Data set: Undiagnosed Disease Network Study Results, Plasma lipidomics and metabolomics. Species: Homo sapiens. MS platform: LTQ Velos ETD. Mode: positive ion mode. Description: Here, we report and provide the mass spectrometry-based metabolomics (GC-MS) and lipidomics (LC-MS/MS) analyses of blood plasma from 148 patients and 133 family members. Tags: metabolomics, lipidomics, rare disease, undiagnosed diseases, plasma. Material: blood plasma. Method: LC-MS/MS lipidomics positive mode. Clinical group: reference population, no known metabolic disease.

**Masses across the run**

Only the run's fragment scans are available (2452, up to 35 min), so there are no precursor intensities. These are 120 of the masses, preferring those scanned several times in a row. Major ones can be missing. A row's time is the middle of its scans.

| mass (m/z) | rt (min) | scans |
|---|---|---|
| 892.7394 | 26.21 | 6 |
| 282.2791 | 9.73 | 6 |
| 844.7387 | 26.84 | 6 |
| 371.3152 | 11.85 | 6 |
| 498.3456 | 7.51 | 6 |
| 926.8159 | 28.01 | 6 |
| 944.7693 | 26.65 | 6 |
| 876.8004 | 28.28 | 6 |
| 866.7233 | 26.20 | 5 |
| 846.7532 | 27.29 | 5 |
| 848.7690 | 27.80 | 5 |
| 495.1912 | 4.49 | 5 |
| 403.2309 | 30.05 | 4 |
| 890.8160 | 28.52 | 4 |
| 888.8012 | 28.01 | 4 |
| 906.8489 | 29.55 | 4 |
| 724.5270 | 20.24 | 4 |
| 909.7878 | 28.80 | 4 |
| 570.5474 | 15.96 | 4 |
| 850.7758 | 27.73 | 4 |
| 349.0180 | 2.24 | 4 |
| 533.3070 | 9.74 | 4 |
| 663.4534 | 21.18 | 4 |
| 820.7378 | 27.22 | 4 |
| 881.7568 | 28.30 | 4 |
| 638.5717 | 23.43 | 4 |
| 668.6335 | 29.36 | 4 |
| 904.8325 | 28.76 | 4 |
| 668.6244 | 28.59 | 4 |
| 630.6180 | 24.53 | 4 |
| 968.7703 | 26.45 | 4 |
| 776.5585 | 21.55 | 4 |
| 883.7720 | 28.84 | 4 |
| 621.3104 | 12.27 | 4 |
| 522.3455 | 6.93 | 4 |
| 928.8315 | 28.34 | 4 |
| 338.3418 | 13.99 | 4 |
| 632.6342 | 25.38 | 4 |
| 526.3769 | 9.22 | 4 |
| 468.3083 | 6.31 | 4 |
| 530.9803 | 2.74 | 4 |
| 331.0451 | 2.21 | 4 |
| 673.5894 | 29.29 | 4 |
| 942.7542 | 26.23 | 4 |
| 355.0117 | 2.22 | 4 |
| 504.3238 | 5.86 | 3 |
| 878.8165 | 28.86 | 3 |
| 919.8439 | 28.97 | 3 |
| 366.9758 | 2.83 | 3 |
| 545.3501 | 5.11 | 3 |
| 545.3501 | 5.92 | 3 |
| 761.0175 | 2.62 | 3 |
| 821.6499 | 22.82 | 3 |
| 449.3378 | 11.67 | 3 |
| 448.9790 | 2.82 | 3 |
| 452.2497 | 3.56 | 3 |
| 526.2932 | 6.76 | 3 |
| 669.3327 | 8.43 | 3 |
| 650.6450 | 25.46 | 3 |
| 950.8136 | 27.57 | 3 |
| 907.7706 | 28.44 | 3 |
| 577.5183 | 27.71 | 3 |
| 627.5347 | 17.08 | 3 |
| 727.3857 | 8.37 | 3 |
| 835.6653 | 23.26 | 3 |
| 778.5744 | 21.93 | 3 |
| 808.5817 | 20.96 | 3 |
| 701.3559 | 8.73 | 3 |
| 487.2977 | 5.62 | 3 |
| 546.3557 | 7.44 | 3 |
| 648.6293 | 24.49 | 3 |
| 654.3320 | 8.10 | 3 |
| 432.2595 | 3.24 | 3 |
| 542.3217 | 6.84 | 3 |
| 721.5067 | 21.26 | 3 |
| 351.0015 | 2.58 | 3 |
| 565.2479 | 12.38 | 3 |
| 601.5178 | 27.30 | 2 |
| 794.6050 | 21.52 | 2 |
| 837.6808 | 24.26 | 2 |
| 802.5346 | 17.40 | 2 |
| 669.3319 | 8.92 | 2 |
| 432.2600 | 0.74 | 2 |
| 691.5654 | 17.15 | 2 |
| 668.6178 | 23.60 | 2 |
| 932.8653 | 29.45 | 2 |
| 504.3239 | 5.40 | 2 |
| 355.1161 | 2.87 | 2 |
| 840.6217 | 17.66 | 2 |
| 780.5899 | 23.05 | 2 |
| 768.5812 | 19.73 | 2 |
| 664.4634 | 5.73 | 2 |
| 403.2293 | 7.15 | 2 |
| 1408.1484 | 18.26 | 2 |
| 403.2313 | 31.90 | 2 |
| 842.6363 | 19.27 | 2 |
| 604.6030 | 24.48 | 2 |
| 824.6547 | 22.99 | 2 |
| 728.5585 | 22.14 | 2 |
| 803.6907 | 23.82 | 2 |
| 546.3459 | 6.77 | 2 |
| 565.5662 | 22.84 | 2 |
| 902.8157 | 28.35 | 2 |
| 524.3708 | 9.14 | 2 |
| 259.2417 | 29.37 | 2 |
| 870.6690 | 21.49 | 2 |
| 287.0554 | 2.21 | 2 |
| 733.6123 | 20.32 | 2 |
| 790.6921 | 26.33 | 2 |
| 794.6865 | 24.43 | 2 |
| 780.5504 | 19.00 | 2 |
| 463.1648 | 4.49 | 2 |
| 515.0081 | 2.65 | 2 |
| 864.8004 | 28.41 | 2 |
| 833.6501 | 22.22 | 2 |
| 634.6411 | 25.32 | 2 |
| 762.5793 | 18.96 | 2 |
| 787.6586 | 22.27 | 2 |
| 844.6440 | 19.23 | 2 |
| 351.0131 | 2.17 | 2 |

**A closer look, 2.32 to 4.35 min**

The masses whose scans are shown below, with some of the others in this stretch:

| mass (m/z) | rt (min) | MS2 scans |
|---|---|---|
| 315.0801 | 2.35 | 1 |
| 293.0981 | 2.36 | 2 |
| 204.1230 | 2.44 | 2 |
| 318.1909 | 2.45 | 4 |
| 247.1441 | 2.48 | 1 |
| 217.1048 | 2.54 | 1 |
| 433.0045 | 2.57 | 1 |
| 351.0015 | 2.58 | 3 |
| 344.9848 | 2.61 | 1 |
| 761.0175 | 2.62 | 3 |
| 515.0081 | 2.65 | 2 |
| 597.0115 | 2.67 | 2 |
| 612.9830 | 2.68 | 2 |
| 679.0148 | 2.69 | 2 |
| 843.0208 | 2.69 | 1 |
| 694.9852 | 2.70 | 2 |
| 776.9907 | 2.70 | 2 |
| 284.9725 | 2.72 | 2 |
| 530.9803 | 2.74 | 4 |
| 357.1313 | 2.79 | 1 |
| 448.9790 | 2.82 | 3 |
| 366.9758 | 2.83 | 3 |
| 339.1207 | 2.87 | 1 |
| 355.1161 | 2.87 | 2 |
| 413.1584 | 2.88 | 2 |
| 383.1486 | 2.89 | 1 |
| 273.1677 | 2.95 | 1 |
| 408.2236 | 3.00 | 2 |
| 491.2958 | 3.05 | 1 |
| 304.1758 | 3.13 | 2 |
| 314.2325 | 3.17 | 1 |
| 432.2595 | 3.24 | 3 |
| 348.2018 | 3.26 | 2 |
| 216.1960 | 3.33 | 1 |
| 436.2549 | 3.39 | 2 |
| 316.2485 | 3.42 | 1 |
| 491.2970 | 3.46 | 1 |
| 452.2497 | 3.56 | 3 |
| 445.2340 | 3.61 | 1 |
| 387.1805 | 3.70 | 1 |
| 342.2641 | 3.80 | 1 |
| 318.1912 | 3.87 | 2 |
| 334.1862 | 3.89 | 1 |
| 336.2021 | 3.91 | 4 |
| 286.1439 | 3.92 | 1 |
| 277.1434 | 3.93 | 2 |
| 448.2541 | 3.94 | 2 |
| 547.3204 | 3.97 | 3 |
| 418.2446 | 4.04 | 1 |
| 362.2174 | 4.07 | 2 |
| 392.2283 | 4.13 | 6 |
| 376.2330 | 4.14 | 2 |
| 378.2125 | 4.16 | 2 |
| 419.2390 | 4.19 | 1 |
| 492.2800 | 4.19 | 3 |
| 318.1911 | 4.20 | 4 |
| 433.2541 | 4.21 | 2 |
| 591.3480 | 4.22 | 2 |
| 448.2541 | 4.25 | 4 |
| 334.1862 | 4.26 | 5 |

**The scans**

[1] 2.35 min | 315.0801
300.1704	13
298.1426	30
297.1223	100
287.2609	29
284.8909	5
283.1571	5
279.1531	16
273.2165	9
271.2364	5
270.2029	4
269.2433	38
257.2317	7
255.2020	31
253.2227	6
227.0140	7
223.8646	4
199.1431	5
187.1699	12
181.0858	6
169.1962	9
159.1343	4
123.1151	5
Composition C10H16N2NaO8+; not identified further. Another ion of the same compound would help confirm this.

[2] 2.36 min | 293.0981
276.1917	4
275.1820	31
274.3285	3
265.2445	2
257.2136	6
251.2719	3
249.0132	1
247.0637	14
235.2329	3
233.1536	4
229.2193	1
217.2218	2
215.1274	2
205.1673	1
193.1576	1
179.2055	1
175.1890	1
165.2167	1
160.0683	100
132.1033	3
Composition C10H17N2O8+; not identified further. A better scan would help confirm this.

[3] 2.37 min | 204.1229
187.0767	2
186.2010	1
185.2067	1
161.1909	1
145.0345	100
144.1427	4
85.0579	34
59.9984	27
Ion formula probably C9H18NO4+. Some main peaks are unassigned, so the spectrum may be mixed.

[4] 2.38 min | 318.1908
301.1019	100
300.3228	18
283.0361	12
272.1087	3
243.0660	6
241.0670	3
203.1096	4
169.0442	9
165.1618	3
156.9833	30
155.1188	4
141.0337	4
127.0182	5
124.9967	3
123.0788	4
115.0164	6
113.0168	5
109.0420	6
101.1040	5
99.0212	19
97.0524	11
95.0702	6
Composition C15H28NO6+; not identified further. A better scan would help confirm this. Some main peaks are unassigned, so the spectrum may be mixed.

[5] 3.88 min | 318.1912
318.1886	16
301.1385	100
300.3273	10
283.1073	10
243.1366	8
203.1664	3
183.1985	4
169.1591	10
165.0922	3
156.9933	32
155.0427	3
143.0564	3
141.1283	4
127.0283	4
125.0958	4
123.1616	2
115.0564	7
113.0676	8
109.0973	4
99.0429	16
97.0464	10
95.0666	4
Composition C15H28NO6+; not identified further. A better scan would help confirm this. Some main peaks are unassigned, so the spectrum may be mixed.

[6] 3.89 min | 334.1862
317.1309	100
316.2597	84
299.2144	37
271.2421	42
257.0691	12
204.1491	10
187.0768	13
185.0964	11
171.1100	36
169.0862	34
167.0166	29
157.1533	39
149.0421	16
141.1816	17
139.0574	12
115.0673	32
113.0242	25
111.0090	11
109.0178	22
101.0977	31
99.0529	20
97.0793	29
Composition C15H28NO7+; not identified further. A better scan would help confirm this.

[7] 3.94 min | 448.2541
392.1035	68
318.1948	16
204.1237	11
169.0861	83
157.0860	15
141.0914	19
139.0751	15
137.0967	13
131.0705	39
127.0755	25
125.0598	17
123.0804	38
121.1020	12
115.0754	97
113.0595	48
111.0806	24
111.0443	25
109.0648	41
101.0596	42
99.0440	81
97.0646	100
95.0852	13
Ion formula probably C21H38NO9+.
Peak formulas, by exact mass: m/z 204.1237 C9H18NO4+; m/z 169.0861 C9H13O3+; m/z 157.0860 C8H13O3+; m/z 141.0914 C8H13O2+; m/z 139.0751 C8H11O2+; m/z 137.0967 C9H13O+; m/z 131.0705 C6H11O3+; m/z 127.0755 C7H11O2+; m/z 125.0598 C7H9O2+; m/z 123.0804 C8H11O+; m/z 121.1020 C9H13+; m/z 115.0754 C6H11O2+; m/z 113.0595 C6H9O2+; m/z 111.0806 C7H11O+; m/z 111.0443 C6H7O2+; m/z 109.0648 C7H9O+; m/z 101.0596 C5H9O2+; m/z 99.0440 C5H7O2+; m/z 97.0646 C6H9O+; m/z 95.0852 C7H11+

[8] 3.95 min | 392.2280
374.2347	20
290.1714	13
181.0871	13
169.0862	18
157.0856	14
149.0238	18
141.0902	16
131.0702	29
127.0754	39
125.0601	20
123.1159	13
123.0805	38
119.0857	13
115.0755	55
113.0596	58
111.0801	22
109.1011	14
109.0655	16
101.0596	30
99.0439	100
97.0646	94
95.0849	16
Ion formula probably C18H34NO8+.
Peak formulas, by exact mass: m/z 169.0862 C9H13O3+; m/z 157.0856 C8H13O3+; m/z 149.0238 C8H5O3+; m/z 141.0902 C8H13O2+; m/z 131.0702 C6H11O3+; m/z 127.0754 C7H11O2+; m/z 125.0601 C7H9O2+; m/z 123.0805 C8H11O+; m/z 119.0857 C9H11+; m/z 115.0755 C6H11O2+; m/z 113.0596 C6H9O2+; m/z 111.0801 C7H11O+; m/z 109.1011 C8H13+; m/z 109.0655 C7H9O+; m/z 101.0596 C5H9O2+; m/z 99.0439 C5H7O2+; m/z 97.0646 C6H9O+; m/z 95.0849 C7H11+

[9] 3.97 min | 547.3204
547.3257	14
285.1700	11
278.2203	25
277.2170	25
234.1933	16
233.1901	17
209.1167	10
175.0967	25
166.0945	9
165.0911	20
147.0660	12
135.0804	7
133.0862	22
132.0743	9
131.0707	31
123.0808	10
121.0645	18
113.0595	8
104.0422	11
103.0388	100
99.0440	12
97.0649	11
Candidate ion formulas, none certain: C30H47N2O5S+ 0.27. Small ions: 135.0804 C9H11O+, 133.0862 C6H13O3+, 131.0707 C6H11O3+, 123.0808 C8H11O+, 113.0595 C6H9O2+, 103.0388 C4H7O3+, 99.0440 C5H7O2+, 97.0649 C6H9O+. Possible markers: 133.0862 (polyethylene glycol unit).

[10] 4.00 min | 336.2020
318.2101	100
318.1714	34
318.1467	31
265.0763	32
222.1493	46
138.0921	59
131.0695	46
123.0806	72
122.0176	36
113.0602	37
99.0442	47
Ion formula probably C15H30NO7+. Another ion of the same compound would help confirm this.
Peak formulas, by exact mass: m/z 222.1493 C13H20NO2+; m/z 138.0921 C8H12NO+; m/z 131.0695 C6H11O3+; m/z 123.0806 C8H11O+; m/z 113.0602 C6H9O2+; m/z 99.0442 C5H7O2+

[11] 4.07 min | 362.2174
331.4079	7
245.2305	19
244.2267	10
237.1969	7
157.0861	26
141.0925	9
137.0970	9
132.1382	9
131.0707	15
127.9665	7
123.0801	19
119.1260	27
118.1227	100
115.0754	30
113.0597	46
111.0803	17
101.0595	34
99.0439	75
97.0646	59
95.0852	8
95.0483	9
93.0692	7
Composition C17H32NO7+; not identified further. A better scan would help confirm this.
Peak formulas, by exact mass: m/z 244.2267 C14H30NO2+ (C3H2O5 lost); m/z 157.0861 C8H13O3+; m/z 137.0970 C9H13O+; m/z 131.0707 C6H11O3+; m/z 123.0801 C8H11O+; m/z 115.0754 C6H11O2+; m/z 113.0597 C6H9O2+; m/z 111.0803 C7H11O+; m/z 101.0595 C5H9O2+; m/z 99.0439 C5H7O2+; m/z 97.0646 C6H9O+; m/z 95.0852 C7H11+; m/z 95.0483 C6H7O+; m/z 93.0692 C7H9+

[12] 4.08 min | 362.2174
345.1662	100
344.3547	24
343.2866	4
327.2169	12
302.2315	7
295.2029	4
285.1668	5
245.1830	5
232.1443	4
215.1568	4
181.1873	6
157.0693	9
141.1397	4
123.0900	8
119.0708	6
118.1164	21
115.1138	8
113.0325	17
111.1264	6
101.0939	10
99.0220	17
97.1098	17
Composition C17H32NO7+; not identified further. A better scan would help confirm this. Some main peaks are unassigned, so the spectrum may be mixed.

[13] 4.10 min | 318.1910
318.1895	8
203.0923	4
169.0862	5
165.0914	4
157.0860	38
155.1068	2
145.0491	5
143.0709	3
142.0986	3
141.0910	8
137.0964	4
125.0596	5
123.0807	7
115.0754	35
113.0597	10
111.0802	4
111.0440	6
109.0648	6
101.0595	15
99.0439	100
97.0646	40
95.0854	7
Ion C15H28NO6+, likely [M+NH4]+ of C15H24O6; structure open.
Candidates for C15H24O6 [M+NH4]+, with the chance of each: CC=COC1C(C2COC(C)(C)O2)OC2OC(C)(C)OC21, p=11%; something else, p=89%
Peak formulas, by exact mass: m/z 318.1895 C15H28NO6+ precursor; m/z 203.0923 C9H15O5+ (C6H13NO lost); m/z 169.0862 C9H13O3+ (C6H15NO3 lost); m/z 157.0860 C8H13O3+ (C7H15NO3 lost); m/z 145.0491 C6H9O4+ (C9H19NO2 lost); m/z 141.0910 C8H13O2+ (C7H15NO4 lost); m/z 137.0964 C9H13O+ (C6H15NO5 lost); m/z 125.0596 C7H9O2+ (C8H19NO4 lost); m/z 123.0807 C8H11O+ (C7H17NO5 lost); m/z 115.0754 C6H11O2+; m/z 113.0597 C6H9O2+; m/z 111.0440 C6H7O2+; m/z 109.0648 C7H9O+; m/z 101.0595 C5H9O2+; m/z 99.0439 C5H7O2+; m/z 97.0646 C6H9O+; m/z 95.0854 C7H11+

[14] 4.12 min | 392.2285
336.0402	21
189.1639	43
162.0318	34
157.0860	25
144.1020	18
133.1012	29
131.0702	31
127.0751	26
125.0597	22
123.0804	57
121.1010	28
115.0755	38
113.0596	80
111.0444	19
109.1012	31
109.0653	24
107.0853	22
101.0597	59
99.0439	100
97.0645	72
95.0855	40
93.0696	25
Ion formula probably C18H34NO8+. A better scan would help confirm this.
Peak formulas, by exact mass: m/z 189.1639 C14H21+; m/z 162.0318 C9H6O3+•; m/z 157.0860 C8H13O3+; m/z 133.1012 C10H13+; m/z 131.0702 C6H11O3+; m/z 127.0751 C7H11O2+; m/z 125.0597 C7H9O2+; m/z 123.0804 C8H11O+; m/z 121.1010 C9H13+; m/z 115.0755 C6H11O2+; m/z 113.0596 C6H9O2+; m/z 111.0444 C6H7O2+; m/z 109.1012 C8H13+; m/z 109.0653 C7H9O+; m/z 107.0853 C8H11+; m/z 101.0597 C5H9O2+; m/z 99.0439 C5H7O2+; m/z 97.0645 C6H9O+; m/z 95.0855 C7H11+; m/z 93.0696 C7H9+

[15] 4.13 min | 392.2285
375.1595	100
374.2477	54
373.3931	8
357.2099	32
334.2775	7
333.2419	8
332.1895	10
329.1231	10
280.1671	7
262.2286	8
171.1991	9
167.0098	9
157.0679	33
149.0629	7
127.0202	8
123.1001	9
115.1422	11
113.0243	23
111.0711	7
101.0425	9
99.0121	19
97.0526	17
Ion formula probably C18H34NO8+. A better scan would help confirm this.

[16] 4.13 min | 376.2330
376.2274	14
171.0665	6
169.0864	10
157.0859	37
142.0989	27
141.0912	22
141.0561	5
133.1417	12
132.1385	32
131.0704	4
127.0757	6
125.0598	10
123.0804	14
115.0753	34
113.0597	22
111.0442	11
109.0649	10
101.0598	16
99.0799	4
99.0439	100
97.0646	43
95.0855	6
Candidate ion formulas, none certain: C18H34NO7+ 0.82. If C18H34NO7+: assigned ions: 169.0864 C9H13O3+, 157.0859 C8H13O3+, 141.0912 C8H13O2+, 131.0704 C6H11O3+, 127.0757 C7H11O2+, 125.0598 C7H9O2+, 123.0804 C8H11O+, 115.0753 C6H11O2+, 113.0597 C6H9O2+, 111.0442 C6H7O2+, 109.0649 C7H9O+, 101.0598 C5H9O2+, 99.0799 C6H11O+, 99.0439 C5H7O2+, 97.0646 C6H9O+, 95.0855 C7H11+.

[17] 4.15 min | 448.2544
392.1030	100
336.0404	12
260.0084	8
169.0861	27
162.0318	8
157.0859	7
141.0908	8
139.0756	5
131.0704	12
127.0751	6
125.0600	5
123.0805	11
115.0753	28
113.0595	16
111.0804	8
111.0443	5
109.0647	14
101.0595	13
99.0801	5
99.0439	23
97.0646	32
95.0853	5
Small ions: 157.0859 C8H13O3+, 141.0908 C8H13O2+, 139.0756 C8H11O2+, 131.0704 C6H11O3+, 127.0751 C7H11O2+, 123.0805 C8H11O+, 115.0753 C6H11O2+, 113.0595 C6H9O2+, 111.0804 C7H11O+, 109.0647 C7H9O+, 101.0595 C5H9O2+, 99.0439 C5H7O2+, 97.0646 C6H9O+.

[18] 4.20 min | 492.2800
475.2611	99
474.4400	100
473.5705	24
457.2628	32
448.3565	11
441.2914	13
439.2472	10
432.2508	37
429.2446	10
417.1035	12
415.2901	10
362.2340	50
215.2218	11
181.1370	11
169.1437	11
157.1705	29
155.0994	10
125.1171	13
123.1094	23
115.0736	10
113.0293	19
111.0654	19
Composition C23H42NO10+; not identified further. A better scan would help confirm this.

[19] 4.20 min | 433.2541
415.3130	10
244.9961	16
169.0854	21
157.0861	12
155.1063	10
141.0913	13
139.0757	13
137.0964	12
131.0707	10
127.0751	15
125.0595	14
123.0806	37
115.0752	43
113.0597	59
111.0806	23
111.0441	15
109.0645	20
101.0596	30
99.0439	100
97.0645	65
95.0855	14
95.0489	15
Candidate ion formulas, none certain: C20H37N2O8+ 0.47. Small ions: 157.0861 C8H13O3+, 141.0913 C8H13O2+, 139.0757 C8H11O2+, 137.0964 C9H13O+, 131.0707 C6H11O3+, 127.0751 C7H11O2+, 125.0595 C7H9O2+, 123.0806 C8H11O+, 115.0752 C6H11O2+, 113.0597 C6H9O2+, 111.0806 C7H11O+, 111.0441 C6H7O2+, 109.0645 C7H9O+, 101.0596 C5H9O2+, 99.0439 C5H7O2+, 97.0645 C6H9O+, 95.0855 C7H11+.

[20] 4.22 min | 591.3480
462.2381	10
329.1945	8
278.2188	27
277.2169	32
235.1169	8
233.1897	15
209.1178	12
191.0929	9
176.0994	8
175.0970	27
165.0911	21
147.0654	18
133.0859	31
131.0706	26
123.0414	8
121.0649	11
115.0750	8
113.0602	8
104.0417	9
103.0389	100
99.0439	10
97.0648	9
Small ions: 147.0654 C6H11O4+, 133.0859 C6H13O3+, 131.0706 C6H11O3+, 121.0649 C8H9O+, 113.0602 C6H9O2+, 103.0389 C4H7O3+, 99.0439 C5H7O2+, 97.0648 C6H9O+. Possible markers: 133.0859 (polyethylene glycol unit).

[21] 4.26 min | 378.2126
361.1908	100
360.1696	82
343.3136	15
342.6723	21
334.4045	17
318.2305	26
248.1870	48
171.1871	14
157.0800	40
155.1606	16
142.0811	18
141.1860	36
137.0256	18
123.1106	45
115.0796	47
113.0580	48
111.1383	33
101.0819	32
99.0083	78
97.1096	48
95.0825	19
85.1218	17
Ion formula probably C17H32NO8+. A better scan would help confirm this.

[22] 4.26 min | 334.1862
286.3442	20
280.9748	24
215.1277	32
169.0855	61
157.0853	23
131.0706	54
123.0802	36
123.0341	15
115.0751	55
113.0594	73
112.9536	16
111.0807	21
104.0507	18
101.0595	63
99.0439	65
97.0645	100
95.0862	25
Ion C15H28NO7+, likely [M+NH4]+ of C15H24O7; structure open. A better scan would help confirm this.
Peak formulas, by exact mass: m/z 215.1277 C11H19O4+ (C4H9NO3 lost); m/z 169.0855 C9H13O3+ (C6H15NO4 lost); m/z 157.0853 C8H13O3+ (C7H15NO4 lost); m/z 131.0706 C6H11O3+; m/z 123.0802 C8H11O+; m/z 115.0751 C6H11O2+; m/z 113.0594 C6H9O2+; m/z 111.0807 C7H11O+; m/z 101.0595 C5H9O2+; m/z 99.0439 C5H7O2+; m/z 97.0645 C6H9O+; m/z 95.0862 C7H11+

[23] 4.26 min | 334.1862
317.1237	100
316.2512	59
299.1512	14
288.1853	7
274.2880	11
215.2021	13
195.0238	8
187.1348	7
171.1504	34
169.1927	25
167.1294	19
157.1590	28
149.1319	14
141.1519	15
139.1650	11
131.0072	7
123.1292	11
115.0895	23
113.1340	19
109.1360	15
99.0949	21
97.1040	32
Composition C15H28NO7+; not identified further. A better scan would help confirm this. Some main peaks are unassigned, so the spectrum may be mixed.

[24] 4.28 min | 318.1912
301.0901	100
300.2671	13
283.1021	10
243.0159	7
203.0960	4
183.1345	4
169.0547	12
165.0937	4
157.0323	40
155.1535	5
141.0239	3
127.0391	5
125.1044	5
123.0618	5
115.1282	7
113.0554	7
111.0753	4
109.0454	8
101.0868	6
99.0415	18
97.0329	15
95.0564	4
Composition C15H28NO6+; not identified further. A better scan would help confirm this. Some main peaks are unassigned, so the spectrum may be mixed.

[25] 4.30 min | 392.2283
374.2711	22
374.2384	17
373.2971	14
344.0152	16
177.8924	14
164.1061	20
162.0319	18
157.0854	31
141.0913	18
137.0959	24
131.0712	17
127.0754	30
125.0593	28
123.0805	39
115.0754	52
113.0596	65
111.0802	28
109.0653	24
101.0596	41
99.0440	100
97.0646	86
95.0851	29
Ion formula probably C18H34NO8+.
Peak formulas, by exact mass: m/z 164.1061 C10H14NO+; m/z 162.0319 C9H6O3+•; m/z 157.0854 C8H13O3+; m/z 141.0913 C8H13O2+; m/z 137.0959 C9H13O+; m/z 131.0712 C6H11O3+; m/z 127.0754 C7H11O2+; m/z 125.0593 C7H9O2+; m/z 123.0805 C8H11O+; m/z 115.0754 C6H11O2+; m/z 113.0596 C6H9O2+; m/z 111.0802 C7H11O+; m/z 109.0653 C7H9O+; m/z 101.0596 C5H9O2+; m/z 99.0440 C5H7O2+; m/z 97.0646 C6H9O+; m/z 95.0851 C7H11+

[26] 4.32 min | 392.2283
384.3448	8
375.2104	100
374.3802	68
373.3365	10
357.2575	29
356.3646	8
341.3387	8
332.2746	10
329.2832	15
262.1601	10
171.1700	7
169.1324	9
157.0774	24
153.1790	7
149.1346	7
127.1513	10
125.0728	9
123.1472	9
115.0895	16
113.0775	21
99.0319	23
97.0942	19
Ion formula probably C18H34NO8+. A better scan would help confirm this. Some main peaks are unassigned, so the spectrum may be mixed.

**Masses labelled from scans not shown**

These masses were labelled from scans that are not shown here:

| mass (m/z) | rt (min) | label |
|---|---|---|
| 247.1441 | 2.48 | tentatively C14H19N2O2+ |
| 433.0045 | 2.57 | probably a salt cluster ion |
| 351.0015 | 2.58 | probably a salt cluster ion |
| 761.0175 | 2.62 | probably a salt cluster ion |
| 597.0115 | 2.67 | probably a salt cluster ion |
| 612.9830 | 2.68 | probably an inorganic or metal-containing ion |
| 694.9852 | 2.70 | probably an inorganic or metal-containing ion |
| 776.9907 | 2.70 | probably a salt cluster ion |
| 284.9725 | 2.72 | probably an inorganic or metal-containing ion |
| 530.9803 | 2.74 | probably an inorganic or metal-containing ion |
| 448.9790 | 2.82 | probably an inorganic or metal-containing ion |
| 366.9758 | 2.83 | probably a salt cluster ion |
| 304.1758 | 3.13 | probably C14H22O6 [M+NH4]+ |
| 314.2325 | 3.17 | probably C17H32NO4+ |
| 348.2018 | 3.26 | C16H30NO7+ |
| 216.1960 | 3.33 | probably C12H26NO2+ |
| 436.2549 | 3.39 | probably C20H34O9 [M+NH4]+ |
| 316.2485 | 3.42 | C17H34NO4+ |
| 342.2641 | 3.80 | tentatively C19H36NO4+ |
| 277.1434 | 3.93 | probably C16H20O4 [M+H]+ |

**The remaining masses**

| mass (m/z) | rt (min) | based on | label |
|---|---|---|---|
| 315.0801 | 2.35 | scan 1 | probably C10H16N2NaO8+ |
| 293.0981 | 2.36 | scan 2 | probably C10H17N2O8+ |
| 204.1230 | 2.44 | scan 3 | tentatively C9H18NO4+ (the spectrum may be mixed) |
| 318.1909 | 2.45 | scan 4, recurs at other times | probably C15H28NO6+ (the spectrum may be mixed) (perhaps background, or a peak's tail) |
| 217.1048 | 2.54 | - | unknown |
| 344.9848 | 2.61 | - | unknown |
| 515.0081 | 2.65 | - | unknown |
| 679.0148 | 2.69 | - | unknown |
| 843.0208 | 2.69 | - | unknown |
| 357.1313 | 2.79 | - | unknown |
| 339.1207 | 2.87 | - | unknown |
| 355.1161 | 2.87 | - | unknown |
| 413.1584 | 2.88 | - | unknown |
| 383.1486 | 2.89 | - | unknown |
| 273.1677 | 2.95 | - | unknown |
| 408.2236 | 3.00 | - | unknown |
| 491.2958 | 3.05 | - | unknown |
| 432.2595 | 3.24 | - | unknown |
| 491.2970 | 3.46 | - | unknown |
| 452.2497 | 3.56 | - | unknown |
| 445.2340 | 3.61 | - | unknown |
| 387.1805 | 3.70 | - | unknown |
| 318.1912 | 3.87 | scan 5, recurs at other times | probably C15H28NO6+ (the spectrum may be mixed) (perhaps background, or a peak's tail) |
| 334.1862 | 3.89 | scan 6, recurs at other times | probably C15H28NO7+ (perhaps background, or a peak's tail) |
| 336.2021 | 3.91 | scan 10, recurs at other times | tentatively C15H30NO7+ (perhaps background, or a peak's tail) |
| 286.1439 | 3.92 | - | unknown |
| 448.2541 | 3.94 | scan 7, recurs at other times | tentatively C21H38NO9+ (perhaps background, or a peak's tail) |
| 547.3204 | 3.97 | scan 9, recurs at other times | unknown (perhaps background, or a peak's tail) |
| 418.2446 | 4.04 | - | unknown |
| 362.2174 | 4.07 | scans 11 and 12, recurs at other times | probably C17H32NO7+ (perhaps background, or a peak's tail) |
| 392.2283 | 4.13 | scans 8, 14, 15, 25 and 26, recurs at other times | tentatively C18H34NO8+ (perhaps background, or a peak's tail) |
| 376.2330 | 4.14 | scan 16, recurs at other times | unknown (perhaps background, or a peak's tail) |
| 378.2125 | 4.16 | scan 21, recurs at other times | tentatively C17H32NO8+ (perhaps background, or a peak's tail) |
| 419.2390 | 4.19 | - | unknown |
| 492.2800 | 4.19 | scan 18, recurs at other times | probably C23H42NO10+ (perhaps background, or a peak's tail) |
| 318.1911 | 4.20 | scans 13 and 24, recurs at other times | probably C15H24O6 [M+NH4]+ (perhaps background, or a peak's tail) |
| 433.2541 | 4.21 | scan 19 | unknown |
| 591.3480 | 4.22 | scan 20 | unknown |
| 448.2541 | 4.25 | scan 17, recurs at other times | unknown (perhaps background, or a peak's tail) |
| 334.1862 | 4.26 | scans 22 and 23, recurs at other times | probably C15H24O7 [M+NH4]+ (perhaps background, or a peak's tail) |